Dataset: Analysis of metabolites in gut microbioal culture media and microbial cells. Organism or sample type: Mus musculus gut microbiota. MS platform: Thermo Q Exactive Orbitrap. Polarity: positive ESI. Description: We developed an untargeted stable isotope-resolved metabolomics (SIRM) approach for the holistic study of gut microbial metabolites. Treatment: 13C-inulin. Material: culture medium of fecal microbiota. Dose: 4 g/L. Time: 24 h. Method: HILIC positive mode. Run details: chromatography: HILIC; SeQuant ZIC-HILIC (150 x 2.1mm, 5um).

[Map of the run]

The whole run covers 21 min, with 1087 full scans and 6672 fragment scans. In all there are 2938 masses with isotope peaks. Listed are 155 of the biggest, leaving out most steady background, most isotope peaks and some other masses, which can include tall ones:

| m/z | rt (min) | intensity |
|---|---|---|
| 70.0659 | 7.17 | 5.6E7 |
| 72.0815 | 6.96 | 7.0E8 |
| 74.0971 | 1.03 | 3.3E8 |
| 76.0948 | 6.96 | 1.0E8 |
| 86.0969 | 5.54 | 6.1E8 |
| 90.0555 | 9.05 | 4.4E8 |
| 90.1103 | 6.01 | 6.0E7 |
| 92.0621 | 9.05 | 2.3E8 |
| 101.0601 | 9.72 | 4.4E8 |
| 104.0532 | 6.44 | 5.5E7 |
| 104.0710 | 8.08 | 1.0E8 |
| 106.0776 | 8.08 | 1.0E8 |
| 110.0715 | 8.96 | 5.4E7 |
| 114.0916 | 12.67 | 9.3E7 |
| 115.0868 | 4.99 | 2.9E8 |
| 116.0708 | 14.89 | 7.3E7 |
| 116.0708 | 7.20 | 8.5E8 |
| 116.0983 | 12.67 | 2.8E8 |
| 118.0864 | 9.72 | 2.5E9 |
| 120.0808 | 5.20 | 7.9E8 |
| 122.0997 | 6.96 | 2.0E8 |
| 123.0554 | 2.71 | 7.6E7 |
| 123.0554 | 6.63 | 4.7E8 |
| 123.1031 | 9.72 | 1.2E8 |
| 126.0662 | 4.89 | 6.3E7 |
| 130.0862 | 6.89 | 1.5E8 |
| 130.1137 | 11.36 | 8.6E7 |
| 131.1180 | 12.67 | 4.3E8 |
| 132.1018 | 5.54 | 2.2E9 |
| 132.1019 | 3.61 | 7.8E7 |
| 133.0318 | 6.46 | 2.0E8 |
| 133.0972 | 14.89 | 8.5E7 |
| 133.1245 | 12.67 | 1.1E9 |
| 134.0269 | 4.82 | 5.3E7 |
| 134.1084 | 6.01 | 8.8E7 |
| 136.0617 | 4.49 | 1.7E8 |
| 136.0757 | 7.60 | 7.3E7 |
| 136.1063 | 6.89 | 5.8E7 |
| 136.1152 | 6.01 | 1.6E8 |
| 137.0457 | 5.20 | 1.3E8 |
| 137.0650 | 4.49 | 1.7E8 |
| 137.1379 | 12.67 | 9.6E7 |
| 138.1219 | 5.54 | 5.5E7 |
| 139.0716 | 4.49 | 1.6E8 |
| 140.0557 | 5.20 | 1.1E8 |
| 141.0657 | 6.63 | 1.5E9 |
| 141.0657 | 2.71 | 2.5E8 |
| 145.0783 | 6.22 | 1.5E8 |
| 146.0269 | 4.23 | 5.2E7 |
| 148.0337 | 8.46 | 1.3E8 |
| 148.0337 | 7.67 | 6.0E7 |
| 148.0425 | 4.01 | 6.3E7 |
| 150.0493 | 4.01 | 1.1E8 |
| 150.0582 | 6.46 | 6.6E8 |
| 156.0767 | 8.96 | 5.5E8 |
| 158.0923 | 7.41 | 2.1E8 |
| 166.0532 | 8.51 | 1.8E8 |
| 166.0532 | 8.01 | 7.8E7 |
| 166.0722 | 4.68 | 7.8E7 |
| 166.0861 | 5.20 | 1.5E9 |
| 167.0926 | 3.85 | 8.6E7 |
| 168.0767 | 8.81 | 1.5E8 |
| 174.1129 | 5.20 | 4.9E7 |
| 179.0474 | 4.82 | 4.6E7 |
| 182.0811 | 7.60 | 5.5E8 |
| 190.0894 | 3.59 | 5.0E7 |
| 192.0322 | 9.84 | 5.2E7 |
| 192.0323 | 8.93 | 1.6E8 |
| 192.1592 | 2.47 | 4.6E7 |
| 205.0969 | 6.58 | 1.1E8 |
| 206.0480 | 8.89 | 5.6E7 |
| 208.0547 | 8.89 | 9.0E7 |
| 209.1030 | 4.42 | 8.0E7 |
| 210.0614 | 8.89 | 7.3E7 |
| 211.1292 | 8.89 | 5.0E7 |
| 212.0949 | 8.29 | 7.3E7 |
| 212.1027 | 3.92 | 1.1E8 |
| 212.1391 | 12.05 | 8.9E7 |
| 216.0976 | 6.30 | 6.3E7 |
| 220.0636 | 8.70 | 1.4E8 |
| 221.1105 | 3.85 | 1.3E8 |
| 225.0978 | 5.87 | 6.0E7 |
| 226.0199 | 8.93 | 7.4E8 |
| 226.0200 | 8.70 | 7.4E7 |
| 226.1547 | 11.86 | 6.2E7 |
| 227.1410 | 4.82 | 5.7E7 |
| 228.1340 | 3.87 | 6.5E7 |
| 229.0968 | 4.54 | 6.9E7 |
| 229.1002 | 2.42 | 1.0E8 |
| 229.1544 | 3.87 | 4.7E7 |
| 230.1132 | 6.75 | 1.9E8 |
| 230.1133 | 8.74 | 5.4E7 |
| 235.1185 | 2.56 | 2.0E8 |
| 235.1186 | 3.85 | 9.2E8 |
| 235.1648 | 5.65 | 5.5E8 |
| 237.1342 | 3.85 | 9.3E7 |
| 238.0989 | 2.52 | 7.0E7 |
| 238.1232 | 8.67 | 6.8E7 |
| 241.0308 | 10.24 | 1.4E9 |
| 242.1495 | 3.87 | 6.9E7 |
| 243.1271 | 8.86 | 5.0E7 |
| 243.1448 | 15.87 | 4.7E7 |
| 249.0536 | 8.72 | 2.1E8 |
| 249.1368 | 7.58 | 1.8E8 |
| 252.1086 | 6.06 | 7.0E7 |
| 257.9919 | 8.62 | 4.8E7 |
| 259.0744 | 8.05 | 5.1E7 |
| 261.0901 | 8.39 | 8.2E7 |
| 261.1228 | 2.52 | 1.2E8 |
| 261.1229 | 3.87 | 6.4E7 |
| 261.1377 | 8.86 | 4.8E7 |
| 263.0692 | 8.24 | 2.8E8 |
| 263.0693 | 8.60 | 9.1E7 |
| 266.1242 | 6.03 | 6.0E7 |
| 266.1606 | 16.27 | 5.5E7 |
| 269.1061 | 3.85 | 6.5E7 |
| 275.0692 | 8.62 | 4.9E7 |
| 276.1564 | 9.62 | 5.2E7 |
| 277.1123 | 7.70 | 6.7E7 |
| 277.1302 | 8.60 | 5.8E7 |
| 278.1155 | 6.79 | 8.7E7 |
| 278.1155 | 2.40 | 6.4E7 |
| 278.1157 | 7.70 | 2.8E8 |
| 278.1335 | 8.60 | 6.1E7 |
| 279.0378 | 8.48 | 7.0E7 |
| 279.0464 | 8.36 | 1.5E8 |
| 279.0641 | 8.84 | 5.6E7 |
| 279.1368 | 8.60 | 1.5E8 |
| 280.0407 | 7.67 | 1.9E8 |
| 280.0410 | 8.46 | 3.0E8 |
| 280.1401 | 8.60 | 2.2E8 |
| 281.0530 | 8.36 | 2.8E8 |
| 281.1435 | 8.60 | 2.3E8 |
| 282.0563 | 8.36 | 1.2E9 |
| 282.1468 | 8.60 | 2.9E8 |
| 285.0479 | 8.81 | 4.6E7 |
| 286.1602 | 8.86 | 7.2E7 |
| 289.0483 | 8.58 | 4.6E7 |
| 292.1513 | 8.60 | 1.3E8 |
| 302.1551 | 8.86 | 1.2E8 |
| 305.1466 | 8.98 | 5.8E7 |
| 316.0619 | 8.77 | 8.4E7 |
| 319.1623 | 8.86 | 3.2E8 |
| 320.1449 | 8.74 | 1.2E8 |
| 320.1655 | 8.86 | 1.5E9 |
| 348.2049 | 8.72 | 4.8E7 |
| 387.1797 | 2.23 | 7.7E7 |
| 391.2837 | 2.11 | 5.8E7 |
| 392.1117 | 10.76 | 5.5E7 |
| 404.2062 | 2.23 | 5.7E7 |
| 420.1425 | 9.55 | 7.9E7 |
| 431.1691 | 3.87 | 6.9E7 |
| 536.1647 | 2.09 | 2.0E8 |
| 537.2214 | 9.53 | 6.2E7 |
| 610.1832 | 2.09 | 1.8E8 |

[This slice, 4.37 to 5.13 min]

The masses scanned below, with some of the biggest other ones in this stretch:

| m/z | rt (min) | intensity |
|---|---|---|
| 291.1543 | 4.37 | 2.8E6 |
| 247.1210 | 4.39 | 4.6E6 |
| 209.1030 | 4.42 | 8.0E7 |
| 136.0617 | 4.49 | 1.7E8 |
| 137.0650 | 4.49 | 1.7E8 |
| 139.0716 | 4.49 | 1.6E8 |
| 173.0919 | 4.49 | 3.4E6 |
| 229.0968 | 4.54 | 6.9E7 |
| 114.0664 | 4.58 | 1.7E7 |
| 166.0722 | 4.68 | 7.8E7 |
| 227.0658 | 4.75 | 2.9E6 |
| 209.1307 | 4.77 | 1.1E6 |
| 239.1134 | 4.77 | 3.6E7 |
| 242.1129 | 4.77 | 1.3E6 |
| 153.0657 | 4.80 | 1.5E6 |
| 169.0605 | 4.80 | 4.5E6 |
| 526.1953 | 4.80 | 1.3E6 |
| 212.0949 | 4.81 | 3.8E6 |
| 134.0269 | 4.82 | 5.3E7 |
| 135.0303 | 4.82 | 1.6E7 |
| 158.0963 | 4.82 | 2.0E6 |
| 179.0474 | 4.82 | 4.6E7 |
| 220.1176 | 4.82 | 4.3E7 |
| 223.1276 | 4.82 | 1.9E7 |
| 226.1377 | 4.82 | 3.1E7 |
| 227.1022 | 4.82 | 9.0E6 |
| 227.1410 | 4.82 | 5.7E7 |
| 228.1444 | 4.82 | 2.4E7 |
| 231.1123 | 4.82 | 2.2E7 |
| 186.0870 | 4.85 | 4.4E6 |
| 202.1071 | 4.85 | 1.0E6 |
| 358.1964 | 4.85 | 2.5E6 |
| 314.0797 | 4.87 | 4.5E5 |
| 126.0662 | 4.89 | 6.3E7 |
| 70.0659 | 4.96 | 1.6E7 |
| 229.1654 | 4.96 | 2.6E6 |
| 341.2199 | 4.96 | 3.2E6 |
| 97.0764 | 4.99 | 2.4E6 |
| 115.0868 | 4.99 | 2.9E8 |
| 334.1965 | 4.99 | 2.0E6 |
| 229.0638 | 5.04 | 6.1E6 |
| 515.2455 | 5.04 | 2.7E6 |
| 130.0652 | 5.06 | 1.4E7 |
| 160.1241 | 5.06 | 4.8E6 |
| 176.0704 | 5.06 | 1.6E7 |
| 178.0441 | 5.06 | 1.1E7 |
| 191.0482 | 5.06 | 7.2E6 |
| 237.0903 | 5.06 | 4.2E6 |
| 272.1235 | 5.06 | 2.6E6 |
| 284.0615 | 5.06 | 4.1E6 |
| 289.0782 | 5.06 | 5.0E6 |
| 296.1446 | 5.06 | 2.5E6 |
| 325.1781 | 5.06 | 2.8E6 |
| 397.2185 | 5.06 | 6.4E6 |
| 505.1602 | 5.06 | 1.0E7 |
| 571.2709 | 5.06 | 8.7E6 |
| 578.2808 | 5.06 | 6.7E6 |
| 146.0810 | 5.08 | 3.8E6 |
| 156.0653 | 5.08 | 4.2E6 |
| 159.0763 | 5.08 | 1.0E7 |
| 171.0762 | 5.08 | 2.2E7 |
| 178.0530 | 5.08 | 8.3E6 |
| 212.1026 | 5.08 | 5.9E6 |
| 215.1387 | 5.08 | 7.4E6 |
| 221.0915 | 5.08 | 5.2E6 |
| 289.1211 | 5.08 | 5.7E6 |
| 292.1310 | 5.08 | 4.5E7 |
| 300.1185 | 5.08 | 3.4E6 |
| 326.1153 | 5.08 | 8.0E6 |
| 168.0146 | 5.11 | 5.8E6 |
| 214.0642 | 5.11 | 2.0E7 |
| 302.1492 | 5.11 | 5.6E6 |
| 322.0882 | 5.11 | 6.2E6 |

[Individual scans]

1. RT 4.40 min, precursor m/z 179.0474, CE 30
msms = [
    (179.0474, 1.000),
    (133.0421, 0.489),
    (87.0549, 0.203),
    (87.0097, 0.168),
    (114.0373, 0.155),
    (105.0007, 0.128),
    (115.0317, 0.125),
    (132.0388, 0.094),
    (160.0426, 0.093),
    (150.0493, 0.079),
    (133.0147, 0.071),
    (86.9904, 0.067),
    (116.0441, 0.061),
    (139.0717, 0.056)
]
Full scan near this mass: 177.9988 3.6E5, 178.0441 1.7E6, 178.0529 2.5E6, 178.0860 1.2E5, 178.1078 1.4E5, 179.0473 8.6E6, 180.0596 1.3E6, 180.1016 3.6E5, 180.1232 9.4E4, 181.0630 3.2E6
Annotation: Precursor loses CH2O2 to 133.0421, CH2O2 + H2O to 115.0317. Small ions: 87.0549 C3H7N2O+. Formula: undetermined. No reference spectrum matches.

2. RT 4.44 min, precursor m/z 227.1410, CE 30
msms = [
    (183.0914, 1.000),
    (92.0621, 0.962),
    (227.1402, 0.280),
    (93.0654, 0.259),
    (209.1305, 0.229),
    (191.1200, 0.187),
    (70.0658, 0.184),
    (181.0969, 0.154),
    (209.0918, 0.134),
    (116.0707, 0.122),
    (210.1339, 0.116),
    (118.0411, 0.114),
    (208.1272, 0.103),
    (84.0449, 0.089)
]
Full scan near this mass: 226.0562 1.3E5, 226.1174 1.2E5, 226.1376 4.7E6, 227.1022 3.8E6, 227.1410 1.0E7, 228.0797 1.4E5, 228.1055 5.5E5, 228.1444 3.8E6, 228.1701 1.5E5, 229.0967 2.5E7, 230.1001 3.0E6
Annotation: Precursor loses H2O to 209.1305, 2 H2O to 191.1200. Small ions: 116.0707 C5H10NO2+, 84.0449 C4H6NO+, 70.0658 C4H8N+. Possible markers: 70.0658 (proline immonium). Formula: undetermined. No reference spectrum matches.

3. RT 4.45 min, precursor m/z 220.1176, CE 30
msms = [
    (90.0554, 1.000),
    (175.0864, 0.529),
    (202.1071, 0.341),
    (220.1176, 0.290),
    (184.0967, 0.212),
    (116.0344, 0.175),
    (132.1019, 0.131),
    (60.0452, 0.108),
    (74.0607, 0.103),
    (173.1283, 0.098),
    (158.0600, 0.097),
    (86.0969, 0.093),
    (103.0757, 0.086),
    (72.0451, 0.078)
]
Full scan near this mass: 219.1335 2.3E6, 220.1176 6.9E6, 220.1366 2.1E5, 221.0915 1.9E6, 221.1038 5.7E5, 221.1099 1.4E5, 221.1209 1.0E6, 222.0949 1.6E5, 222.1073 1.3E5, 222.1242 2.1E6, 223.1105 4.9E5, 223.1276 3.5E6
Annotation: C9H17NO5, seen as [M+H]+; assigned to pantothenic acid, CC(C)(CO)C(O)C(=O)NCCC(=O)O. Confidence 0.93.
Ranked candidates for C9H17NO5 [M+H]+:
pantothenic acid, CC(C)(CO)C(O)C(=O)NCCC(=O)O (93%)
none of these (7%)
Peak assignments:
60.0452 = C2H6NO+
72.0451 = C3H6NO+
74.0607 = C3H8NO+
86.0969 = C5H12N+
90.0554 = C3H8NO2+
103.0757 = C5H11O2+ (*C(O)C(C)(C)CO)
116.0344 = C4H6NO3+ (*C(=O)NCCC(=O)O)
132.1019 = C6H14NO2+
184.0967 = C9H14NO3+
202.1071 = C9H16NO4+
220.1176 = C9H18NO5+ (precursor)

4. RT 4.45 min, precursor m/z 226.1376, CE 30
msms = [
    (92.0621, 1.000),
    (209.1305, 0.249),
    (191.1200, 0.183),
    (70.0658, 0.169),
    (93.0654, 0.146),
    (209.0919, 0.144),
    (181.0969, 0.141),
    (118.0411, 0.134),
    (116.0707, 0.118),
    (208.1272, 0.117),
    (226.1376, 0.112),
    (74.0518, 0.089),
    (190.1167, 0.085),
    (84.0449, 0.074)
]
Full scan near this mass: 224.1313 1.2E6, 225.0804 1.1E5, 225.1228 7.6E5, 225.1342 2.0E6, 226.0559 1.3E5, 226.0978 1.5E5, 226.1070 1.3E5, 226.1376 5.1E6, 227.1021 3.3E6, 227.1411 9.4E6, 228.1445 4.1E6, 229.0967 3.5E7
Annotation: Precursor loses H2O to 208.1272. Small ions: 70.0658 C4H8N+. Possible markers: 70.0658 (proline immonium). Formula: undetermined. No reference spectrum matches.

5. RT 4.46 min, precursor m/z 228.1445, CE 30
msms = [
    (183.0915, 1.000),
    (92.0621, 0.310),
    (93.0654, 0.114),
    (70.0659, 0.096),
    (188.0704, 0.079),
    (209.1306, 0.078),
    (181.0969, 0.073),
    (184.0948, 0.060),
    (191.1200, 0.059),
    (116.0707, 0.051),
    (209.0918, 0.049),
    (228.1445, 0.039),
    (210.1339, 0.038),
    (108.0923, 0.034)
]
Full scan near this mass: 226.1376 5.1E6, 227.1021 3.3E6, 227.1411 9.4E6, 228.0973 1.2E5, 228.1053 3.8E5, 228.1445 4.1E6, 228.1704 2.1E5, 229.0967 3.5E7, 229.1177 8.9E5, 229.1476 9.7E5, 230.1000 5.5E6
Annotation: Formula: undetermined. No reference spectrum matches.

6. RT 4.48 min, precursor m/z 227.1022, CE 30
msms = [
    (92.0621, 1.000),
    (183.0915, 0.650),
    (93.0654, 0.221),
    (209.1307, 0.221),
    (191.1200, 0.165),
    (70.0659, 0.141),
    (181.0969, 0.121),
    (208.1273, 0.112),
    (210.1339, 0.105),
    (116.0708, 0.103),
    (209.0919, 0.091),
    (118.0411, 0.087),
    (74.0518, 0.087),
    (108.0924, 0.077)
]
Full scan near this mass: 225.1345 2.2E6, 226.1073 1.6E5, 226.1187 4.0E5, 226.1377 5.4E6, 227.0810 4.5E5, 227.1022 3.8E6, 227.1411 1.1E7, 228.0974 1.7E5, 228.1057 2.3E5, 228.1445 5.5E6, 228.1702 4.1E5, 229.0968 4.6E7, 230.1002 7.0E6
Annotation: Ion C10H15N2O4+, likely [M+H]+ of C10H14N2O4; structure open. The spectrum may be mixed.

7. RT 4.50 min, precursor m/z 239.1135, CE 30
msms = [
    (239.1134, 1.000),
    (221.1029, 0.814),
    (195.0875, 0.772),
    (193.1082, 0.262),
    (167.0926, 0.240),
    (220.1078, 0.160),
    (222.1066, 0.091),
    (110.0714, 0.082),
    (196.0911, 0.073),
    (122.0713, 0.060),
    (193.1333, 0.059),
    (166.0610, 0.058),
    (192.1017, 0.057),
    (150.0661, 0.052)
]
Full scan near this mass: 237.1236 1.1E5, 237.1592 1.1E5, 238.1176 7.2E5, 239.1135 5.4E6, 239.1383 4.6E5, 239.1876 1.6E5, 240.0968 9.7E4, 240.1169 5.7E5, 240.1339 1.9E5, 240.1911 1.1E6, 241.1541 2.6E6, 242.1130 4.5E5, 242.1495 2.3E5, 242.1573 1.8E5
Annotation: Ion C10H15N4O3+, likely [M+H]+ of C10H14N4O3; structure open. Confidence 0.87. Class: Carboxylic acids and derivatives.
Ranked candidates for C10H14N4O3 [M+H]+:
CC(O)C1NC(=O)C(Cc2cnc[nH]2)NC1=O (in silico) (16%)
none of these (84%)
Peak assignments:
110.0714 = C5H8N3+
122.0713 = C6H8N3+
150.0661 = C7H8N3O+
166.0610 = C7H8N3O2+
167.0926 = C7H11N4O+
193.1082 = C9H13N4O+
195.0875 = C8H11N4O2+
221.1029 = C10H13N4O2+
239.1134 = C10H15N4O3+ (precursor)

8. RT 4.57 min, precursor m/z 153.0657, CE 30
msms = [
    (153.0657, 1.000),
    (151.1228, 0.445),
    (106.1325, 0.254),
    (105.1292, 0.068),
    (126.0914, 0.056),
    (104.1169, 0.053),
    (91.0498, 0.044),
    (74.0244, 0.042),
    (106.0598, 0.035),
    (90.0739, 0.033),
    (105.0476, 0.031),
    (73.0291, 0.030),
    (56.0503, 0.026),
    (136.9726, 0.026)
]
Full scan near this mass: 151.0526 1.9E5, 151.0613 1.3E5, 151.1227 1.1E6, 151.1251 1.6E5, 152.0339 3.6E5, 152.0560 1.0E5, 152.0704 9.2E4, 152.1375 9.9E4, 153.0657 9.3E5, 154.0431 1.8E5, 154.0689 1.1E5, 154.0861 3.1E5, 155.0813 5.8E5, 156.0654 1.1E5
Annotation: Ion formula probably C7H9N2O2+. May be an in-source fragment.

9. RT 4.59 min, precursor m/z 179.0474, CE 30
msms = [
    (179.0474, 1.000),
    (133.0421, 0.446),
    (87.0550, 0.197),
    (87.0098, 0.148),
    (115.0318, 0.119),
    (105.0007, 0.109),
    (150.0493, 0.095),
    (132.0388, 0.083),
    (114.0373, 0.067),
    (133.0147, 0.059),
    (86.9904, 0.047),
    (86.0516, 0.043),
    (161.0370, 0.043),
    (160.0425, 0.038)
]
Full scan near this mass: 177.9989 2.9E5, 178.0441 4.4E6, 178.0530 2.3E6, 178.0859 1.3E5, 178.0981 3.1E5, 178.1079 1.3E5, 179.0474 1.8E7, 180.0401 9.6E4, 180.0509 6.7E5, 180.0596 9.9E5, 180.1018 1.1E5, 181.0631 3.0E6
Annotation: Precursor loses CH2O2 to 133.0421, CH2O2 + H2O to 115.0318. Small ions: 87.0550 C3H7N2O+. Formula: undetermined. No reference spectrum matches.

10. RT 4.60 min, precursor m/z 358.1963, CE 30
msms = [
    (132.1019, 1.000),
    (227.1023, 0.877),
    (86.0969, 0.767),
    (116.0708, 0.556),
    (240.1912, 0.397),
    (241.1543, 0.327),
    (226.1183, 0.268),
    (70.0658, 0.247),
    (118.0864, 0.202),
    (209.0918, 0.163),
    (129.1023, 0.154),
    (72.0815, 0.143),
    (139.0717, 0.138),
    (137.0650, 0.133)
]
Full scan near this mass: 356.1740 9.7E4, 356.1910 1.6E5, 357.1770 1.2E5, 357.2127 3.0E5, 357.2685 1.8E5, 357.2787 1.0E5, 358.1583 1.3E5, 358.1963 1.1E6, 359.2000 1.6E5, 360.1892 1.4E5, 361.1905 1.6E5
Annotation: Ion C16H28N3O6+, likely [M+H]+ of C16H27N3O6; structure open. Confidence 0.81.
Peak assignments:
70.0658 = C4H8N+
72.0815 = C4H10N+
86.0969 = C5H12N+
116.0708 = C5H10NO2+
118.0864 = C5H12NO2+
129.1023 = C6H13N2O+
132.1019 = C6H14NO2+
139.0717 = C3H11N2O4+
209.0918 = C10H13N2O3+
226.1183 = C10H16N3O3+
227.1023 = C10H15N2O4+
241.1543 = C12H21N2O3+

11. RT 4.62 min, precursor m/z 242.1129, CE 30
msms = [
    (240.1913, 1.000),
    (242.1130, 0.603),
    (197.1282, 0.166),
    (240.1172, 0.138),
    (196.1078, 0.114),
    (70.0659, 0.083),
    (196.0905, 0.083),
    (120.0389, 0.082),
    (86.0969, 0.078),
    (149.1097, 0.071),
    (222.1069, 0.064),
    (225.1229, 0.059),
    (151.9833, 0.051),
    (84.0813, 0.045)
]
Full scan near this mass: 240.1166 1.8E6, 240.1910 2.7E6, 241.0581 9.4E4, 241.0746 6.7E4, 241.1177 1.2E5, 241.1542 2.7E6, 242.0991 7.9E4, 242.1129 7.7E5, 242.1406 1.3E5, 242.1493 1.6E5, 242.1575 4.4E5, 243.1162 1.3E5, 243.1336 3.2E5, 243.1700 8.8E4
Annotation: Small ions: 86.0969 C5H12N+, 70.0659 C4H8N+. Formula: undetermined. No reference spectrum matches. The spectrum may be mixed.

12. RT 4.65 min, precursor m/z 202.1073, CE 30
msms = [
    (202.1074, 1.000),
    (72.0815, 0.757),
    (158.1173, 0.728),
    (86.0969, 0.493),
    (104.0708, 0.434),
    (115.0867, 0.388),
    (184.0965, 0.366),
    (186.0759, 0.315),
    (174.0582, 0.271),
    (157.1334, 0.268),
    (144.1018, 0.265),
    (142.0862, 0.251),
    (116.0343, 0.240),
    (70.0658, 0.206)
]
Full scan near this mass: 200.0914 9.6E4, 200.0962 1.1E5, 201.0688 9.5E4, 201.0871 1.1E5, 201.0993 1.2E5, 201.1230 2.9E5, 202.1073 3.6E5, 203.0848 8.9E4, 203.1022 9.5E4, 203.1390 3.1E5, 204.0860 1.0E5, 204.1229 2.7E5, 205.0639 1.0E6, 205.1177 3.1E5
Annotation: Appears at about the same time as scan 3, whose fragments include this mass, so it may be a piece broken off in the ion source. From this scan alone: The ion is C9H16NO4+. Confidence 1.00.
Peak assignments:
70.0658 = C4H8N+
72.0815 = C4H10N+
86.0969 = C5H12N+
104.0708 = C4H10NO2+
116.0343 = C4H6NO3+
142.0862 = C7H12NO2+
144.1018 = C7H14NO2+
158.1173 = C8H16NO2+
184.0965 = C9H14NO3+
186.0759 = C8H12NO4+
202.1074 = C9H16NO4+ (precursor)

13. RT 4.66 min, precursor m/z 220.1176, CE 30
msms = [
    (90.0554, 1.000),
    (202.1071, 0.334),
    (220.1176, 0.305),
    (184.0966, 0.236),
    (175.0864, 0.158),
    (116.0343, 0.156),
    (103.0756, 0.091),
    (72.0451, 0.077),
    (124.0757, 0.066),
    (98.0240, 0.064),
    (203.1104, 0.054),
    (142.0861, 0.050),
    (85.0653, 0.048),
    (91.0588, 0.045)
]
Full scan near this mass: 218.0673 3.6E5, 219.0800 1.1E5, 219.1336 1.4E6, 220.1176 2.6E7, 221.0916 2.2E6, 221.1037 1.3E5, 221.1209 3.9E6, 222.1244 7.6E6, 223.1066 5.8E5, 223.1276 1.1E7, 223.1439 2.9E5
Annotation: C9H17NO5, seen as [M+H]+. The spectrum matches pantothenic acid, CC(C)(CO)C(O)C(=O)NCCC(=O)O (MSI level 2). Compound class: Organic oxygen compounds / Organooxygen compounds.
Peak assignments:
72.0451 = C3H6NO+
85.0653 = C5H9O+
90.0554 = C3H8NO2+
98.0240 = C4H4NO2+
103.0756 = C5H11O2+ (*C(O)C(C)(C)CO)
116.0343 = C4H6NO3+ (*C(=O)NCCC(=O)O)
124.0757 = C7H10NO+
142.0861 = C7H12NO2+
184.0966 = C9H14NO3+
202.1071 = C9H16NO4+
220.1176 = C9H18NO5+ (precursor)

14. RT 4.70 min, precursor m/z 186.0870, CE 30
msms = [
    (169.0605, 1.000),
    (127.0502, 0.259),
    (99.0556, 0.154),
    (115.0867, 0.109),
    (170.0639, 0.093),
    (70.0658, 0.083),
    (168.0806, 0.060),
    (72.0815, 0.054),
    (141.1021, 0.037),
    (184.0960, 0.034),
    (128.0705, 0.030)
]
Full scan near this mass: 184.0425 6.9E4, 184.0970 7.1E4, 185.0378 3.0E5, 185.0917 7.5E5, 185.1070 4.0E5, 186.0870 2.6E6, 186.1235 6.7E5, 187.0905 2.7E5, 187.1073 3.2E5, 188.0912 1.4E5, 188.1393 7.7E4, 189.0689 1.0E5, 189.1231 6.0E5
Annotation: The ion is C7H12N3O3+. Confidence 1.00.
Ranked candidates for C7H11N3O3 [M+H]+:
2-(5-methyl-3,6-dioxopiperazin-2-yl)acetamide, CC1NC(=O)C(CC(N)=O)NC1=O (13%)
none of these (87%)
Peak assignments:
70.0658 = C4H8N+
72.0815 = C4H10N+
99.0556 = C4H7N2O+
115.0867 = C5H11N2O+
127.0502 = C5H7N2O2+
169.0605 = C7H9N2O3+

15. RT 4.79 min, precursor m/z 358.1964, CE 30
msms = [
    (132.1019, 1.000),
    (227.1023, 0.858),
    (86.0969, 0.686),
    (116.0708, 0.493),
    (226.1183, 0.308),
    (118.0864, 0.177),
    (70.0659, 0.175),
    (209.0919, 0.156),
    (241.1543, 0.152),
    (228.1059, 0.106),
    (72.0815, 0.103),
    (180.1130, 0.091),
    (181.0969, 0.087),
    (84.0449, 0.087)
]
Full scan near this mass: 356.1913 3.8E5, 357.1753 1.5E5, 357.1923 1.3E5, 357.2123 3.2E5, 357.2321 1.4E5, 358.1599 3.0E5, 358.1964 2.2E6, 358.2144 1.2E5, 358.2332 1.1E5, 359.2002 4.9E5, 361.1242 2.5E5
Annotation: Ion C16H28N3O6+, likely [M+H]+ of C16H27N3O6; structure open. Confidence 0.95. Class: Carboxylic acids and derivatives.
Peak assignments:
70.0659 = C4H8N+
72.0815 = C4H10N+
84.0449 = C4H6NO+
86.0969 = C5H12N+
116.0708 = C5H10NO2+
118.0864 = C5H12NO2+
132.1019 = C6H14NO2+
180.1130 = C9H14N3O+
181.0969 = C9H13N2O2+
209.0919 = C10H13N2O3+
226.1183 = C10H16N3O3+
227.1023 = C10H15N2O4+
241.1543 = C12H21N2O3+

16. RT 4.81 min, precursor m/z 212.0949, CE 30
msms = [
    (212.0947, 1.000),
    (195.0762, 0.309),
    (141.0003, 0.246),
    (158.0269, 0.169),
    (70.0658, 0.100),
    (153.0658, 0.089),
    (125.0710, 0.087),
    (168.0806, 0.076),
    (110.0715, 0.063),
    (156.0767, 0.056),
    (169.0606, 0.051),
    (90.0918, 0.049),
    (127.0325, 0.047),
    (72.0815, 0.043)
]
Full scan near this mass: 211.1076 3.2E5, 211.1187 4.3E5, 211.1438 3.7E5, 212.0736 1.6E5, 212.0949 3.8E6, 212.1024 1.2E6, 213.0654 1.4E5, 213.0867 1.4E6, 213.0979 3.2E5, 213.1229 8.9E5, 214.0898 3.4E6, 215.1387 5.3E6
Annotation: Ion formula probably C7H18NO4S+. The call may need more than this one scan.

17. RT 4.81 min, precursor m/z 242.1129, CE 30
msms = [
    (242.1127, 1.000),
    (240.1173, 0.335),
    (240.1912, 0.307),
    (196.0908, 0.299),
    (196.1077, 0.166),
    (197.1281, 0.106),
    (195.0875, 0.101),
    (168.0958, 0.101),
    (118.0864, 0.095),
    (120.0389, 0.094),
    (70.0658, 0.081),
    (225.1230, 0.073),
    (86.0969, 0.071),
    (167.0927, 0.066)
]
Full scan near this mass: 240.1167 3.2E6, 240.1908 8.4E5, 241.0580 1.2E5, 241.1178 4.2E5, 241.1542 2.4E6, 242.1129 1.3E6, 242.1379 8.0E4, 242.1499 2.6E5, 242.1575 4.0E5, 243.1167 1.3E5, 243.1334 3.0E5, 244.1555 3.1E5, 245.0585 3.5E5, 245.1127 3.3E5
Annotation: Precursor loses CH2O2 to 196.1077. Small ions: 118.0864 C5H12NO2+, 86.0969 C5H12N+, 70.0658 C4H8N+. Possible markers: 86.0969 (leucine or isoleucine immonium), 70.0658 (proline immonium). Formula: undetermined. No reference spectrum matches.

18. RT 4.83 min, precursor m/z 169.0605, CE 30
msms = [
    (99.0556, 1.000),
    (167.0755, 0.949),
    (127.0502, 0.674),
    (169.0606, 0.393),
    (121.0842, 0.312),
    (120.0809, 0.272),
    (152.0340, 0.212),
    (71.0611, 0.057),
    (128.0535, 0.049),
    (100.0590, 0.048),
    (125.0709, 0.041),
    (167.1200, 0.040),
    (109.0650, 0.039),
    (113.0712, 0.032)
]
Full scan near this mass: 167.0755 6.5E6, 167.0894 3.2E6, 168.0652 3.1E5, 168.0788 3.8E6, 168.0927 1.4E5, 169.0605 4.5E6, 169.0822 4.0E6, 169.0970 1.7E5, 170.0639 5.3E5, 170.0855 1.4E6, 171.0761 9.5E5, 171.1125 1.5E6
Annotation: Appears at about the same time as scan 14, which has this ion among its fragments, so it may be a piece formed before the scan. From this scan alone: The ion is C7H9N2O3+. Confidence 0.98.
Peak assignments:
71.0611 = C3H7N2+
99.0556 = C4H7N2O+
125.0709 = C6H9N2O+
127.0502 = C5H7N2O2+
152.0340 = C7H6NO3+
169.0606 = C7H9N2O3+ (precursor)

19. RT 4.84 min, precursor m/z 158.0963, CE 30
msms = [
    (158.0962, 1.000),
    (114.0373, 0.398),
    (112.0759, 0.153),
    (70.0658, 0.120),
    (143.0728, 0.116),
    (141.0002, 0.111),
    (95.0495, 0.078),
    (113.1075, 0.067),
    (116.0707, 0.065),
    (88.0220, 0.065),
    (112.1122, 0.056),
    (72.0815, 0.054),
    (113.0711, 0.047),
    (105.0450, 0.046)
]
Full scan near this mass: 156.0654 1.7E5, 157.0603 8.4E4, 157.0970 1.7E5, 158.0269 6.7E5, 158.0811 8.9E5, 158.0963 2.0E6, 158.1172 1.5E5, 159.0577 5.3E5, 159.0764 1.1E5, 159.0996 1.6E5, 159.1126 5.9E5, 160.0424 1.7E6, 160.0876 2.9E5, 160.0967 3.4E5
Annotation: The ion is C11H12N+. May be an in-source fragment.

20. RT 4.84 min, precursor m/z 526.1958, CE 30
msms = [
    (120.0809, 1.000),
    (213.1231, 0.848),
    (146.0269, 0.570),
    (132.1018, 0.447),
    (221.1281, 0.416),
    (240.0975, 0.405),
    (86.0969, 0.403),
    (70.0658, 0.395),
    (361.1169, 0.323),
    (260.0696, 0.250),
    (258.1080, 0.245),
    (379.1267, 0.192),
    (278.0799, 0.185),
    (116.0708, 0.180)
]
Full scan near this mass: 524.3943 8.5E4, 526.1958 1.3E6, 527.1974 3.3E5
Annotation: Small ions: 120.0809 C8H10N+, 116.0708 C5H10NO2+, 86.0969 C5H12N+, 70.0658 C4H8N+. Possible markers: 120.0809 (phenylalanine immonium), 86.0969 (leucine or isoleucine immonium), 70.0658 (proline immonium). Formula: undetermined. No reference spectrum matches.

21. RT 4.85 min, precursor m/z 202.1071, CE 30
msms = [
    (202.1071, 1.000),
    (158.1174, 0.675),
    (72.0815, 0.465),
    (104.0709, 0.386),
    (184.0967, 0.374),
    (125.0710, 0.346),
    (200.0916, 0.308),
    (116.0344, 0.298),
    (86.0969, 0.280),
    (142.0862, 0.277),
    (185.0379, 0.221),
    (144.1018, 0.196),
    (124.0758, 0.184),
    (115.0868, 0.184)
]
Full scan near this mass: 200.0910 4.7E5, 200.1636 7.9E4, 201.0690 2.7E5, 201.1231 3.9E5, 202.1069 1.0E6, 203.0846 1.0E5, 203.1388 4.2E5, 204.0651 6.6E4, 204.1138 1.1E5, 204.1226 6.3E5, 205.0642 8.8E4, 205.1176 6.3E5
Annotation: This mass peaks at the same time as that of scan 3, which has this ion among its fragments, so it may be a piece formed before the scan. Going by this scan only: The ion is C9H16NO4+. Confidence 1.00.
Peak assignments:
72.0815 = C4H10N+
86.0969 = C5H12N+
104.0709 = C4H10NO2+
116.0344 = C4H6NO3+
124.0758 = C7H10NO+
142.0862 = C7H12NO2+
144.1018 = C7H14NO2+
158.1174 = C8H16NO2+
184.0967 = C9H14NO3+
202.1071 = C9H16NO4+ (precursor)

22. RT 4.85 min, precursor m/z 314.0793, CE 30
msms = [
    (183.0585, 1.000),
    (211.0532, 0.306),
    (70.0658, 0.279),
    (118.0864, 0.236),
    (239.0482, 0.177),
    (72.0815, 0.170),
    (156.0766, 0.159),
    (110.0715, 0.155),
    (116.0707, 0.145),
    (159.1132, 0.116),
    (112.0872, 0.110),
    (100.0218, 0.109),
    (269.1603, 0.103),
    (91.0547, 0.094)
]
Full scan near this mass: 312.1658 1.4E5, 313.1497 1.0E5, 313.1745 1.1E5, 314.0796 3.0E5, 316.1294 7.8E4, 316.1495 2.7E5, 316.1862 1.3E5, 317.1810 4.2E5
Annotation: Precursor loses C2H5NO2 to 239.0482. Small ions: 156.0766 C6H10N3O2+, 118.0864 C5H12NO2+, 116.0707 C5H10NO2+, 112.0872 C5H10N3+, 110.0715 C5H8N3+, 91.0547 C7H7+, 72.0815 C4H10N+, 70.0658 C4H8N+. Possible markers: 110.0715 (histidine immonium), 70.0658 (proline immonium). Candidate ion formulas, none certain: C12H16N3O5S+ 0.10. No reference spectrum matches.

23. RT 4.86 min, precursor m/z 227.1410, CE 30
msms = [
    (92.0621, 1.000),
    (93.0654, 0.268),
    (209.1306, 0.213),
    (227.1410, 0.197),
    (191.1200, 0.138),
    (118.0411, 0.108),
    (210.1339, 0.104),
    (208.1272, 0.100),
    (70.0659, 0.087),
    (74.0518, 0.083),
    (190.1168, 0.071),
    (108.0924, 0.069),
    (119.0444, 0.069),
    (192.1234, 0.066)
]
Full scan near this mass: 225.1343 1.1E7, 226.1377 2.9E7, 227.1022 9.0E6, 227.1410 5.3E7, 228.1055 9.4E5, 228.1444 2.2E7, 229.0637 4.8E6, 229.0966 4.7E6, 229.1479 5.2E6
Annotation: Precursor loses H2O to 209.1306, 2 H2O to 191.1200. Small ions: 70.0659 C4H8N+. Formula: undetermined. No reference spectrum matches.

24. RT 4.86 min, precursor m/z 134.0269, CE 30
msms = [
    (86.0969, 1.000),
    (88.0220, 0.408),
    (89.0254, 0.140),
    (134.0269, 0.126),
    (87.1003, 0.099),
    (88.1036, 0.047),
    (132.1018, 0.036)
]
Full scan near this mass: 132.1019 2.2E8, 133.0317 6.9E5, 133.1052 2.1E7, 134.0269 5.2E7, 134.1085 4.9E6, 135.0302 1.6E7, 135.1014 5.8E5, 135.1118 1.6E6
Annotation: Precursor loses CH2O2 to 88.0220. Formula: undetermined. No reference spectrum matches.

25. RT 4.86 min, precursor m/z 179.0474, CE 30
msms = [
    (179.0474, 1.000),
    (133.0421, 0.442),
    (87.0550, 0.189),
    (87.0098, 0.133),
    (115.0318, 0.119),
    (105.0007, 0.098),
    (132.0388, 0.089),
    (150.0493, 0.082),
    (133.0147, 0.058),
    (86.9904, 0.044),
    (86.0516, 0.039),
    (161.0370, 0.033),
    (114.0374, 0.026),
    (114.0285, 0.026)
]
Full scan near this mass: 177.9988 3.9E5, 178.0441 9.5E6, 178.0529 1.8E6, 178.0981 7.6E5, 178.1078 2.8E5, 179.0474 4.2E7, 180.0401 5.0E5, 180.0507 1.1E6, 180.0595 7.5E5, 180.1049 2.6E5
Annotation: Precursor loses CH2O2 to 133.0421, CH2O2 + H2O to 115.0318. Small ions: 87.0550 C3H7N2O+. Formula: undetermined. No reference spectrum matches.

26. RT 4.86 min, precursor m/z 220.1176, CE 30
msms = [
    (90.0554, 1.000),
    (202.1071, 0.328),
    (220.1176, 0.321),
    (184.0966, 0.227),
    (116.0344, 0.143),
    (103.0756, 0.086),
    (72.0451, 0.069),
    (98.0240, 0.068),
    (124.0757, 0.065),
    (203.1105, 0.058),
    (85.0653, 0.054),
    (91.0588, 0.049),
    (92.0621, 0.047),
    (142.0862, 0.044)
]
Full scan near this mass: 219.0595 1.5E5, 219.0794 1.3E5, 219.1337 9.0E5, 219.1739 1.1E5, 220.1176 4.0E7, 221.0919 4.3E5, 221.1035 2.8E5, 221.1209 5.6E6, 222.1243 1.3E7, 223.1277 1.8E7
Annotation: pantothenic acid, C9H17NO5, [M+H]+, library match (level 2). SMILES C(O)(C(=O)NCCC(=O)O)C(C)(C)CO. Compound class: Organic oxygen compounds > Organooxygen compounds.
Peak assignments:
72.0451 = C3H6NO+
85.0653 = C5H9O+
90.0554 = C3H8NO2+
98.0240 = C4H4NO2+
103.0756 = C5H11O2+ (*C(O)C(C)(C)CO)
116.0344 = C4H6NO3+ (*C(=O)NCCC(=O)O)
124.0757 = C7H10NO+
142.0862 = C7H12NO2+
184.0966 = C9H14NO3+
202.1071 = C9H16NO4+
220.1176 = C9H18NO5+ (precursor)

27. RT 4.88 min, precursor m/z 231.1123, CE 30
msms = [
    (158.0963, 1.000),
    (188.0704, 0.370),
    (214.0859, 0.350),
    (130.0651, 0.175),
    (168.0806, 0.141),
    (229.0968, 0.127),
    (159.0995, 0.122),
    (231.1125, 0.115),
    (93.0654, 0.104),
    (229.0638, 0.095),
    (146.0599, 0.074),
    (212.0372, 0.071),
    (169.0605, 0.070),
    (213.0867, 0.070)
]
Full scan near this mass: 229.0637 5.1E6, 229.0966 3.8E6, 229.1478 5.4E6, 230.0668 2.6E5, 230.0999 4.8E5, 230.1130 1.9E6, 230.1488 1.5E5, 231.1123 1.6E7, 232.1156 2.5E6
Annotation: Formula C13H14N2O2, ion [M+H]+. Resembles Tetrahydroharman-3-carboxylic acid (CC1NC(C(=O)O)Cc2c1[nH]c1ccccc21) but not peak for peak; possibly an isomer. Belongs to Harmala alkaloids.
Peak assignments:
130.0651 = C9H8N+
146.0599 = C9H8NO+
158.0963 = C11H12N+
168.0806 = C12H10N+
188.0704 = C11H10NO2+
214.0859 = C13H12NO2+
231.1125 = C13H15N2O2+ (precursor)

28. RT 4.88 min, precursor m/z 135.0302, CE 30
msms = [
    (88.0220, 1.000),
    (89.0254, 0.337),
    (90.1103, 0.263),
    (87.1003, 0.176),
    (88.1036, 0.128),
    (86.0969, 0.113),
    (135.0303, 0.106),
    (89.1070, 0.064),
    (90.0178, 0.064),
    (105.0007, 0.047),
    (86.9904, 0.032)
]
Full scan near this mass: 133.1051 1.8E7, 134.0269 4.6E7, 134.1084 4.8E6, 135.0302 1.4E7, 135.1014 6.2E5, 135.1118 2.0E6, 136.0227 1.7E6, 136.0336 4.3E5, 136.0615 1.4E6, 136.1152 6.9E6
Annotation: The ion is C4H8NO2S+. What was isolated is the M+1 isotope of that ion.

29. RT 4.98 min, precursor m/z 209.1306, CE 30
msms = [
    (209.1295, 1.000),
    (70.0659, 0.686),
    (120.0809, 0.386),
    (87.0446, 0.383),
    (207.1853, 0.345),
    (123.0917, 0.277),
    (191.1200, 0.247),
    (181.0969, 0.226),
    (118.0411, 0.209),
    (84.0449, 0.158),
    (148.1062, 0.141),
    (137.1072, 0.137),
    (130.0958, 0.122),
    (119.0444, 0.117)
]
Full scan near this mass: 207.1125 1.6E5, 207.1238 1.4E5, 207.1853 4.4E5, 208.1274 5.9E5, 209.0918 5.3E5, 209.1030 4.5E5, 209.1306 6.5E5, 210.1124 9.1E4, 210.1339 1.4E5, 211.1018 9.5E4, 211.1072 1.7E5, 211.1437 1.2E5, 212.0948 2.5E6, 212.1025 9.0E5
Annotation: Precursor loses H2O to 191.1200. Small ions: 87.0446 C4H7O2+, 84.0449 C4H6NO+, 70.0659 C4H8N+. Possible markers: 84.0449 (glutamate or glutamine fragment), 70.0659 (proline immonium). Formula: undetermined. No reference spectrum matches. The spectrum may be mixed.

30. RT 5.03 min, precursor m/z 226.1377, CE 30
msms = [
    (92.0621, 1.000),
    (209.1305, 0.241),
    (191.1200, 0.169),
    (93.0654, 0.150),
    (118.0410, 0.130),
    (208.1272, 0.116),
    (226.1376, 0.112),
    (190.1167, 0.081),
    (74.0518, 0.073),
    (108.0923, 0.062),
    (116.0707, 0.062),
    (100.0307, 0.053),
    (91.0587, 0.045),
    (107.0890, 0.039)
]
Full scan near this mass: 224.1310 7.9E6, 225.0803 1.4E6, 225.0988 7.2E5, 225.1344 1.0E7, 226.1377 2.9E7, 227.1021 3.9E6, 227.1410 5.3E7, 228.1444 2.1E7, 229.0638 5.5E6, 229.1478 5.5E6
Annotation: Precursor loses H2O to 208.1272. Formula: undetermined. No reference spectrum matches.

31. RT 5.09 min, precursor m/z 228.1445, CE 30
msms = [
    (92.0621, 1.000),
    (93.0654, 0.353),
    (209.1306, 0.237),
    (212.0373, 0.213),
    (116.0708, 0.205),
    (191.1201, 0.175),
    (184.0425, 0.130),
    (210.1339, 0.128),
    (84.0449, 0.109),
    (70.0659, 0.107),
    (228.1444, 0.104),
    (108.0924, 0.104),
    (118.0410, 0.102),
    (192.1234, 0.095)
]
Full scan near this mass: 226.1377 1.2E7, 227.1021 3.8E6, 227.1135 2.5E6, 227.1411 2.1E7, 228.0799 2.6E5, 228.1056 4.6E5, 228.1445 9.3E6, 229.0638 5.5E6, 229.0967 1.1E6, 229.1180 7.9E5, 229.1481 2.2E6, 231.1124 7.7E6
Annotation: Precursor loses H2O to 210.1339. Formula: undetermined. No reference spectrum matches.

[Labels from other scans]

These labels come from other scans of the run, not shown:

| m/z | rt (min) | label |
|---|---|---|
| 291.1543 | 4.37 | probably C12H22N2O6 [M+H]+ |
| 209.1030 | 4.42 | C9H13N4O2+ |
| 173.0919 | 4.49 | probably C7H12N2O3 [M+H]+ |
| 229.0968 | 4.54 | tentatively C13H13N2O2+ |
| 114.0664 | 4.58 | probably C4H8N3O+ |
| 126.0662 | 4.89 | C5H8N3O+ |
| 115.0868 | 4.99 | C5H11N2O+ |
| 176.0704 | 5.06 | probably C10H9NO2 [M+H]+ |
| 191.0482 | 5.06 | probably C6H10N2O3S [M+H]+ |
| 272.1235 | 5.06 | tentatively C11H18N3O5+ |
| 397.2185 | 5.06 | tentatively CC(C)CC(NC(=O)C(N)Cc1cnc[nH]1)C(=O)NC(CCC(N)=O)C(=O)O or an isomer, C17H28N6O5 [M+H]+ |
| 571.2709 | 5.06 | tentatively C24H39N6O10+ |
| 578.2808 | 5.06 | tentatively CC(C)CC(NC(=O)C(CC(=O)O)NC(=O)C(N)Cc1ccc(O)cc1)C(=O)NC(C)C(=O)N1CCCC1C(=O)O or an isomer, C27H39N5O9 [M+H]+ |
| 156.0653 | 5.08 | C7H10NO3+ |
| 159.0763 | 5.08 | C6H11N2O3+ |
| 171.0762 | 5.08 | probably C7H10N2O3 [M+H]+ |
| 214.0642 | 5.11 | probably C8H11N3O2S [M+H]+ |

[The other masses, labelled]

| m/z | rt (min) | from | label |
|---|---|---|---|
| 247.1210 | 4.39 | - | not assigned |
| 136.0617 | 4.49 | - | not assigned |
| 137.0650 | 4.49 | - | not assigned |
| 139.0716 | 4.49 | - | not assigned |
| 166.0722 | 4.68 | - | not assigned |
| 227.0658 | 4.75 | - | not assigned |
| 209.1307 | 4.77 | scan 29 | not assigned |
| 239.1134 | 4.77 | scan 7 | probably C10H14N4O3 [M+H]+ |
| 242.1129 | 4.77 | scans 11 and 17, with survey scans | probably an isotope peak of 239.1134 |
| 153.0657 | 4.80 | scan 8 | tentatively C7H9N2O2+ |
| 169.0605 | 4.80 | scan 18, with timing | C7H9N2O3+, probably an in-source fragment of the molecule that gives 186.0870 (C7H12N3O3+) |
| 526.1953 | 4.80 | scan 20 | not assigned |
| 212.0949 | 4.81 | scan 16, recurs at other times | tentatively C7H18NO4S+ (perhaps background, or a peak's tail) |
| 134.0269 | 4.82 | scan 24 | not assigned |
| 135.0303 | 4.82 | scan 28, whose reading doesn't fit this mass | not assigned |
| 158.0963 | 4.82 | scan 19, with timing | C11H12N+, probably an in-source fragment of the molecule that gives 231.1123 (tentatively Tetrahydroharman-3-carboxylic acid or an isomer) |
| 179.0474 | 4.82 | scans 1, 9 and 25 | not assigned |
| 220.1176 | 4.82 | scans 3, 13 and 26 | pantothenic acid, C9H17NO5 [M+H]+ |
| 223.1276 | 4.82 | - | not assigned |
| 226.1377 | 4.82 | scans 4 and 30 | not assigned |
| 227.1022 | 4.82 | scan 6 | probably C10H14N2O4 [M+H]+ (the spectrum may be mixed) |
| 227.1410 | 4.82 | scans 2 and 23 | not assigned |
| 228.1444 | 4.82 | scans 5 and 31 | not assigned |
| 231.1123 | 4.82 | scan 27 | tentatively Tetrahydroharman-3-carboxylic acid or an isomer, C13H14N2O2 [M+H]+ |
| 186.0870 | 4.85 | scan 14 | C7H12N3O3+ |
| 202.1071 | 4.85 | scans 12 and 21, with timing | C9H16NO4+, probably an in-source fragment of the molecule that gives 220.1176 (pantothenic acid) |
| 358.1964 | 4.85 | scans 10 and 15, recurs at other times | probably C16H27N3O6 [M+H]+ (perhaps background, or a peak's tail) |
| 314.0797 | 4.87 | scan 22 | not assigned |
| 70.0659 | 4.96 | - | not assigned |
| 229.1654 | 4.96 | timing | probably [2M+H]+ of the molecule that gives 115.0868 (C5H10N2O) |
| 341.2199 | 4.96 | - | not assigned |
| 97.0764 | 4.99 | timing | probably [M+H-H2O]+ of the molecule that gives 115.0868 (C5H10N2O) |
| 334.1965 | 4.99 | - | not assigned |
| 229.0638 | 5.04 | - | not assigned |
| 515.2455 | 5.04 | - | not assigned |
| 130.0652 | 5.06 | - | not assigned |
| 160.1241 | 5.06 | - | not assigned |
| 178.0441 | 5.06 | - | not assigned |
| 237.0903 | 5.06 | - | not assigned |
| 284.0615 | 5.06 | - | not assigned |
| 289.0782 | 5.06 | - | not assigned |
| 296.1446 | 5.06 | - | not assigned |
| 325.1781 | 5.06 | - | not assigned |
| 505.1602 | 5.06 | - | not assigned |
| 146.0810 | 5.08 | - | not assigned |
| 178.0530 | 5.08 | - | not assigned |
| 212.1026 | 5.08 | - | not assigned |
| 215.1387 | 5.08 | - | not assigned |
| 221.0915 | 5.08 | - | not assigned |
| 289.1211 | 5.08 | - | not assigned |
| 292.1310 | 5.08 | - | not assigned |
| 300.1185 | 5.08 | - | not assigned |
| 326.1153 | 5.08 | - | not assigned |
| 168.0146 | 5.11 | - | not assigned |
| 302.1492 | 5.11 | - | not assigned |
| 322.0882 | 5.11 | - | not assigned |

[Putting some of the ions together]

- At 4.82 min, 2 masses probably come from one molecule, pantothenic acid (C9H17NO5): 220.1176 [M+H]+ and 202.1071 fragment.
- At 4.82 min, 2 masses probably come from one molecule, tentatively Tetrahydroharman-3-carboxylic acid or an isomer (C13H14N2O2): 231.1123 [M+H]+ and 158.0963 fragment.
- At 4.99 min, 3 masses probably come from one molecule, C5H10N2O: 115.0868 [M+H]+, 97.0764 [M+H-H2O]+ and 229.1654 [2M+H]+.